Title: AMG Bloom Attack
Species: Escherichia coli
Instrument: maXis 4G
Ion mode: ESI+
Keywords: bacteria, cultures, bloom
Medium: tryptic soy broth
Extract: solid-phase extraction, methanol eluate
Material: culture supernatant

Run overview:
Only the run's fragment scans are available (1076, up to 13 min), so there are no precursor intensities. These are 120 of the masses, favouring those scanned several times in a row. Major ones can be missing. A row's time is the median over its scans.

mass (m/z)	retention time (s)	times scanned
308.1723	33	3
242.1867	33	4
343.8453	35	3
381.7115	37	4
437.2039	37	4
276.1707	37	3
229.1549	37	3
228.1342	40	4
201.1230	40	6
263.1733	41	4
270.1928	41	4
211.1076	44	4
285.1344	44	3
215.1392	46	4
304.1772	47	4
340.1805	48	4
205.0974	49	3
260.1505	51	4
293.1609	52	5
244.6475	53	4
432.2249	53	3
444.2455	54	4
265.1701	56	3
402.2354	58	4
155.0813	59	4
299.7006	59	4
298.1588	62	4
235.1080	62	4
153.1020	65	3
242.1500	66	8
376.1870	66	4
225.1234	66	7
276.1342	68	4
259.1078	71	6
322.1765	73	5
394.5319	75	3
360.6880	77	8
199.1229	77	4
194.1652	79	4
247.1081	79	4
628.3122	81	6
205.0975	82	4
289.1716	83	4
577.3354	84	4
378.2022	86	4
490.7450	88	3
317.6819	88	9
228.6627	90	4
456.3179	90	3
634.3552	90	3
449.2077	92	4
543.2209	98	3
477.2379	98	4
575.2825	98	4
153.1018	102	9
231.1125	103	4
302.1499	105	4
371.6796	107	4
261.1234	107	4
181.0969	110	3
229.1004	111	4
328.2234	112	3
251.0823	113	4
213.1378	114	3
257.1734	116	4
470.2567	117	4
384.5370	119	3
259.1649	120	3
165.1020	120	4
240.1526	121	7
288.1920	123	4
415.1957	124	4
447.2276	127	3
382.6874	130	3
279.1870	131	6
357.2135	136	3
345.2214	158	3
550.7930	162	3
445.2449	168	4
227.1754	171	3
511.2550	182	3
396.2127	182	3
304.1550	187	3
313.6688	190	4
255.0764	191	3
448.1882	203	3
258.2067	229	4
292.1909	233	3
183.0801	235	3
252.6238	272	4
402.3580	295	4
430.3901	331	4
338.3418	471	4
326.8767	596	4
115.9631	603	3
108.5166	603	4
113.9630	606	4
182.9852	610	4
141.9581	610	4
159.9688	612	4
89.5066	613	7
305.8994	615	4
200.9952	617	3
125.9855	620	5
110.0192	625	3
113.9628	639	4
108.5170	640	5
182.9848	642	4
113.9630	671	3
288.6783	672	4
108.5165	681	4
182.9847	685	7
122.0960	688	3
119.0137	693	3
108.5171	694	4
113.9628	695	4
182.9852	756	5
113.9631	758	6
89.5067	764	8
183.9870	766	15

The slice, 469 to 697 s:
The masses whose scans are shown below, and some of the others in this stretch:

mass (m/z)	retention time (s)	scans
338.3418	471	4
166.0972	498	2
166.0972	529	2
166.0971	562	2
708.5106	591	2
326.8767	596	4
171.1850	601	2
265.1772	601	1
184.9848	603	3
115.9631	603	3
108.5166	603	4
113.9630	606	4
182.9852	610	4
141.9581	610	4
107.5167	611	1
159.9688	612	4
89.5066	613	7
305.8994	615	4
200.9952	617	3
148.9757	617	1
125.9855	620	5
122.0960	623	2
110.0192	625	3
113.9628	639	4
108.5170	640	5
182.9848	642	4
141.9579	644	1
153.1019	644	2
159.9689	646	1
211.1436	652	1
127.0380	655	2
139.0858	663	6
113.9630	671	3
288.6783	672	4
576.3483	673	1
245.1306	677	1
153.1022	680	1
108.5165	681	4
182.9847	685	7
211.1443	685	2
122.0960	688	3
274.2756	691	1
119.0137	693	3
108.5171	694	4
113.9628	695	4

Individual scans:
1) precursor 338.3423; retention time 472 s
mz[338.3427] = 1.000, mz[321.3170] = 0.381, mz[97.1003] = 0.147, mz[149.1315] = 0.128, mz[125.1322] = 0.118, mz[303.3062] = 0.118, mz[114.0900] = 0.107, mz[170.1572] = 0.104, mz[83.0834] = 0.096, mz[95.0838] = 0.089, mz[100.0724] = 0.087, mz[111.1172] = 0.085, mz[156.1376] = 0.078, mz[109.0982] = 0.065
Likely formula C22H43NO ([M+H]+, ion C22H44NO+). Estimated probability 0.97. Likely class: Fatty Acyls.
Peaks:
- m/z 95.0838 C7H11+
- m/z 97.1003 C7H13+
- m/z 111.1172 C8H15+
- m/z 114.0900 C6H12NO+
- m/z 125.1322 C9H17+
- m/z 149.1315 C11H17+
- m/z 156.1376 C9H18NO+
- m/z 303.3062 C22H39+ loss of H2O + NH3
- m/z 321.3170 C22H41O+ loss of NH3
- m/z 338.3427 precursor

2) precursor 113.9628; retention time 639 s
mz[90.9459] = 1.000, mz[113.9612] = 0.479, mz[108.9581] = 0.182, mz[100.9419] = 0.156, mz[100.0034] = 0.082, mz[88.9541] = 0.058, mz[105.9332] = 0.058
Reads as iron adduct ion (FeC2H4NO+). This scan alone may not settle the call. Estimated probability 0.93.

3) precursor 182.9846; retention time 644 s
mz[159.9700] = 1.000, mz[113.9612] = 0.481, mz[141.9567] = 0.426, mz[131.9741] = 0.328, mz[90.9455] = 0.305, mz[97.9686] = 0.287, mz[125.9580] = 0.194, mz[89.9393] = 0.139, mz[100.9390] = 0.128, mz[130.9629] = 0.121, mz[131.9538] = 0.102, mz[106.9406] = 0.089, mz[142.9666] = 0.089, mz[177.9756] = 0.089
Reads as inorganic or metal-containing ion. This scan alone may not settle the call. Estimated probability 0.78.

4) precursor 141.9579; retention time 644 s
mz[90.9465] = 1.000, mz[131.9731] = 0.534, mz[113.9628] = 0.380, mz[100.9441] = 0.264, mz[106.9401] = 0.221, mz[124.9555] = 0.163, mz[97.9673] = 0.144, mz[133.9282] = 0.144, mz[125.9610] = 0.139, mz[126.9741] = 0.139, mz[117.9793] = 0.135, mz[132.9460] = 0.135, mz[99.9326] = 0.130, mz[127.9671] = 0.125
Reads as inorganic or metal-containing ion. Estimated probability 0.80.

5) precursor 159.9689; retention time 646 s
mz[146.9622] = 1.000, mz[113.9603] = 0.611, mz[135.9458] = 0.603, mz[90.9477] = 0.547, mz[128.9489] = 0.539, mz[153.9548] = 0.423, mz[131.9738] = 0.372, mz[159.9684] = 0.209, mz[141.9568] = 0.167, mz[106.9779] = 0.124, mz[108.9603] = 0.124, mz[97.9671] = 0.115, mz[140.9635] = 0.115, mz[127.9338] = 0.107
Reads as inorganic or metal-containing ion. Estimated probability 0.80.

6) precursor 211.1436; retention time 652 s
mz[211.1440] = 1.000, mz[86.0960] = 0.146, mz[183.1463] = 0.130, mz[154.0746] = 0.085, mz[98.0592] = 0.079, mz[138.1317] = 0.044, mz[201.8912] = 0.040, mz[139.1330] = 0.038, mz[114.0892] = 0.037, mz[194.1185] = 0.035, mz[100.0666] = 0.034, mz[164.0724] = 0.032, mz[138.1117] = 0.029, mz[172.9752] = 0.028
Tentatively Cyclo(proline-leucine), CC(C)CC1NC(=O)C2CCCN2C1=O or a related isomer (C11H18N2O2, [M+H]+).

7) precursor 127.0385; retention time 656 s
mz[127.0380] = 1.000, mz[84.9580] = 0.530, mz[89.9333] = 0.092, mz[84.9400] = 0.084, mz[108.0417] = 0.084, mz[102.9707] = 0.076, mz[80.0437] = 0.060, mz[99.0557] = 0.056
Best ion formula, uncertain: C6H7O3+. This scan alone may not settle the call.

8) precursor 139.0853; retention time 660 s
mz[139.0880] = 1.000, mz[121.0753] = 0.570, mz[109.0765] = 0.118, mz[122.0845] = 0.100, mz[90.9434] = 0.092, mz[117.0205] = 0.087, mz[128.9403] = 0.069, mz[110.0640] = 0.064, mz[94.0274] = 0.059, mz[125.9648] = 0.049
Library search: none. Candidate ion formulas, none certain: C7H11N2O+, score 0.87. Top candidate: [M+H]+ of C7H10N2O. If C7H11N2O+: assigned ions: 121.0753 C7H9N2+, 109.0765 C6H9N2+, 94.0274 C5H4NO+. Mass differences fit H2O to 121.0753, C2H7N to 94.0274.

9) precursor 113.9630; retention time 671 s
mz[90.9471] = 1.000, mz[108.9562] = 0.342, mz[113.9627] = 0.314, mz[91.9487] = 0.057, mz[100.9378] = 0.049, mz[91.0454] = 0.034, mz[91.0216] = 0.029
Reads as iron adduct ion (FeC2H4NO+). This scan alone may not settle the call. Estimated probability 0.93.

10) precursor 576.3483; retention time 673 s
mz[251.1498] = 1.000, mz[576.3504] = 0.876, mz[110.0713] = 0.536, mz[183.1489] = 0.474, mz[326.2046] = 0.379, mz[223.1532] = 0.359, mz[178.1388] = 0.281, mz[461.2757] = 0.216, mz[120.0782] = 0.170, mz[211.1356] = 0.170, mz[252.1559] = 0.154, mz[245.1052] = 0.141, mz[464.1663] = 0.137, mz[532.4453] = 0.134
Best ion formula, uncertain: C28H46N7O6+. Estimated probability 0.58.
Peaks:
- m/z 110.0713 C5H8N3+
- m/z 183.1489 C10H19N2O+
- m/z 245.1052 C17H13N2+
- m/z 461.2757 C24H37N4O5+
- m/z 576.3504 precursor
Chance of each structure for C28H45N7O6 [M+H]+:
- CCC(C)C(NC(=O)C1CCCN1C(=O)C(NC(=O)C(N)Cc1cnc[nH]1)C(C)CC)C(=O)N1CCCC1C(=O)O (in silico), p=0.08
- CC(C)CC(NC(=O)C1CCCN1C(=O)C(CC(C)C)NC(=O)C(N)Cc1cnc[nH]1)C(=O)N1CCCC1C(=O)O, p=0.07
- CC(C)CC(N)C(=O)NC(Cc1cnc[nH]1)C(=O)N1CCCC1C(=O)NC(CC(C)C)C(=O)N1CCCC1C(=O)O (in silico), p=0.04
- not listed, p=0.81

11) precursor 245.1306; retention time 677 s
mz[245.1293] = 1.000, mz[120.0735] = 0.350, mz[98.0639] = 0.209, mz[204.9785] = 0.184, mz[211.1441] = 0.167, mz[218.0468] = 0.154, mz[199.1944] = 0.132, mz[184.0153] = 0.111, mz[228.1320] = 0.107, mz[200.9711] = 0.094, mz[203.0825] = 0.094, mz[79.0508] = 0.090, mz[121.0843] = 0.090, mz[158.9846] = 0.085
Best ion formula, uncertain: C14H17N2O2+. This scan alone may not settle the call. Some main peaks are unassigned, so the spectrum may be mixed.

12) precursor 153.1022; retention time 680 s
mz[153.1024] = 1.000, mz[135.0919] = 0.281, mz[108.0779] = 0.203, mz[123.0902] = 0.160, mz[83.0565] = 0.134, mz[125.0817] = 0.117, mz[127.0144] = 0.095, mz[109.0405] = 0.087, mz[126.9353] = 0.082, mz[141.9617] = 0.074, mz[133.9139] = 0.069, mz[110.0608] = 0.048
Likely formula C8H12N2O ([M+H]+, ion C8H13N2O+). Estimated probability 0.83.
Peaks:
- m/z 109.0405 C5H5N2O+ loss of C3H8
- m/z 110.0608 C6H8NO+ loss of C2H5N
- m/z 123.0902 C7H11N2+ loss of CH2O
- m/z 135.0919 C8H11N2+ loss of H2O
- m/z 153.1024 precursor
Chance of each structure for C8H12N2O [M+H]+:
- 5-[(Z)-but-2-enyl]-4,5-dihydro-1H-imidazole-4-carbaldehyde, CC=CCC1NC=NC1C=O, p=0.20
- not listed, p=0.80

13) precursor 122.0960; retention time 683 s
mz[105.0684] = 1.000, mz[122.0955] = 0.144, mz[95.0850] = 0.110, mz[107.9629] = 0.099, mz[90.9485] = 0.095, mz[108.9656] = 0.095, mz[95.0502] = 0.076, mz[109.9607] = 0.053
The ion is C8H12N+. Estimated probability 0.99.
Peaks:
- m/z 95.0850 C7H11+ loss of HCN
- m/z 105.0684 C8H9+ loss of NH3
- m/z 122.0955 precursor

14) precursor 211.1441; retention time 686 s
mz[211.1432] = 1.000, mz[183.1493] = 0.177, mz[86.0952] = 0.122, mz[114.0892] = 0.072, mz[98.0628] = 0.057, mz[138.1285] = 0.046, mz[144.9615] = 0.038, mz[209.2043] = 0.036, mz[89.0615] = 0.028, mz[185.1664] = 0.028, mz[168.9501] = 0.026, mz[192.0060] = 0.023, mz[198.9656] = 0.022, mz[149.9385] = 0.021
Tentatively Cyclo(proline-leucine), CC(C)CC1NC(=O)C2CCCN2C1=O or a related isomer (C11H18N2O2, [M+H]+).

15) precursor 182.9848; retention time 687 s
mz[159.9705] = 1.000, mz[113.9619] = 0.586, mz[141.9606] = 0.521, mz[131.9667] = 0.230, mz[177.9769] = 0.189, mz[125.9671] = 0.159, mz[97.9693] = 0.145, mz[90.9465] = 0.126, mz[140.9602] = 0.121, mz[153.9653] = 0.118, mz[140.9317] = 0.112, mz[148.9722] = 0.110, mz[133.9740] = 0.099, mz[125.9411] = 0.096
Reads as inorganic or metal-containing ion. This scan alone may not settle the call. Estimated probability 0.78.

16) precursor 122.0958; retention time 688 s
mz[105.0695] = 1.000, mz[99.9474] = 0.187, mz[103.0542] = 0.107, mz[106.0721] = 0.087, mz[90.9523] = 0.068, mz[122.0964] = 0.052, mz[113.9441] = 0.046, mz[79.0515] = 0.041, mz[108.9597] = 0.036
The ion is C8H12N+. This scan alone may not settle the call. Estimated probability 0.98.
Peaks:
- m/z 105.0695 C8H9+ loss of NH3
- m/z 122.0964 precursor

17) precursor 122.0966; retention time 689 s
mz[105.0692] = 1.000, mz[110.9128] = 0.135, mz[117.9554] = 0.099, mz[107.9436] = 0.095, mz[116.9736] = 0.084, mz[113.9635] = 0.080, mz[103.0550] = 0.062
The ion is C8H12N+. Estimated probability 1.00.
Peaks:
- m/z 105.0692 C8H9+ loss of NH3

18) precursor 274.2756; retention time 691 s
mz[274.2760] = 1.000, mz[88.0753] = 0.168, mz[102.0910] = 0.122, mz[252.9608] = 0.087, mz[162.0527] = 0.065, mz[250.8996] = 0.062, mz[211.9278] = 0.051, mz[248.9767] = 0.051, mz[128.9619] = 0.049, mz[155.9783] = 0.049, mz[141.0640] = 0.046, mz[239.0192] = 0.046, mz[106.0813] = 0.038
Best ion formula, uncertain: C16H36NO2+.

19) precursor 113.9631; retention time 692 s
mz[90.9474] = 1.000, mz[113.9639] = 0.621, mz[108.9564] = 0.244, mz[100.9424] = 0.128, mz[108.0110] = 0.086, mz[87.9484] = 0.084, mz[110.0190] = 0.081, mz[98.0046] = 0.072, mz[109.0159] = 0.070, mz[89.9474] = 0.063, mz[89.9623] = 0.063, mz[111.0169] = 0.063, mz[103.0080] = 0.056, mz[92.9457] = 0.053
Reads as inorganic or metal-containing ion. Estimated probability 0.80.

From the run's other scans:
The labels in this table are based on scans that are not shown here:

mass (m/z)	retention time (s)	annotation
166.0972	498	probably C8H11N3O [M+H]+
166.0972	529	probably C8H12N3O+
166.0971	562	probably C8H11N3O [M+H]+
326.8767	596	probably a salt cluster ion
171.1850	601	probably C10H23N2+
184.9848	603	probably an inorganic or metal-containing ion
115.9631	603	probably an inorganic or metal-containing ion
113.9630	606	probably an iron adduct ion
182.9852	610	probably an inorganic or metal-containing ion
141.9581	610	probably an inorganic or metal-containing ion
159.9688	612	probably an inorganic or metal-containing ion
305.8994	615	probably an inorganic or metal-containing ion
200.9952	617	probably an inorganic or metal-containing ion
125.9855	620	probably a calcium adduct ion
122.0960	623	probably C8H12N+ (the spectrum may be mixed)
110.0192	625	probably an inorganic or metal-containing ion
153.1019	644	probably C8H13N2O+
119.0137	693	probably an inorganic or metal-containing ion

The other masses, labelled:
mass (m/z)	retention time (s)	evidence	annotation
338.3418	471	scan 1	probably C22H43NO [M+H]+
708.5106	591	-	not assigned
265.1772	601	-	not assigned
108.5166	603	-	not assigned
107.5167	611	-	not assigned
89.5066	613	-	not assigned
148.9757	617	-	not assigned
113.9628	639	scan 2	probably an iron adduct ion
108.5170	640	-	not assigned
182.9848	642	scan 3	probably an inorganic or metal-containing ion
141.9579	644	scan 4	probably an inorganic or metal-containing ion
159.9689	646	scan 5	probably an inorganic or metal-containing ion
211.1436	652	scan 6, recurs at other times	tentatively Cyclo(proline-leucine) or an isomer, C11H18N2O2 [M+H]+ (perhaps background, or a peak's tail)
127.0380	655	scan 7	tentatively C6H7O3+
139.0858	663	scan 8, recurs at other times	not assigned (perhaps background, or a peak's tail)
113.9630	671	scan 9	probably an iron adduct ion
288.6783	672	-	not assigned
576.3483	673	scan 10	tentatively C28H46N7O6+
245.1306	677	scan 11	tentatively C14H17N2O2+ (the spectrum may be mixed)
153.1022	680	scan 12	probably C8H12N2O [M+H]+
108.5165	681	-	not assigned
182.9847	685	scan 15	probably an inorganic or metal-containing ion
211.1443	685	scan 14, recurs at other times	tentatively Cyclo(proline-leucine) or an isomer, C11H18N2O2 [M+H]+ (perhaps background, or a peak's tail)
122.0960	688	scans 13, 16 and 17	C8H12N+
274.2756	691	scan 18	tentatively C16H36NO2+
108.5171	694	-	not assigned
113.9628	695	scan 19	probably an inorganic or metal-containing ion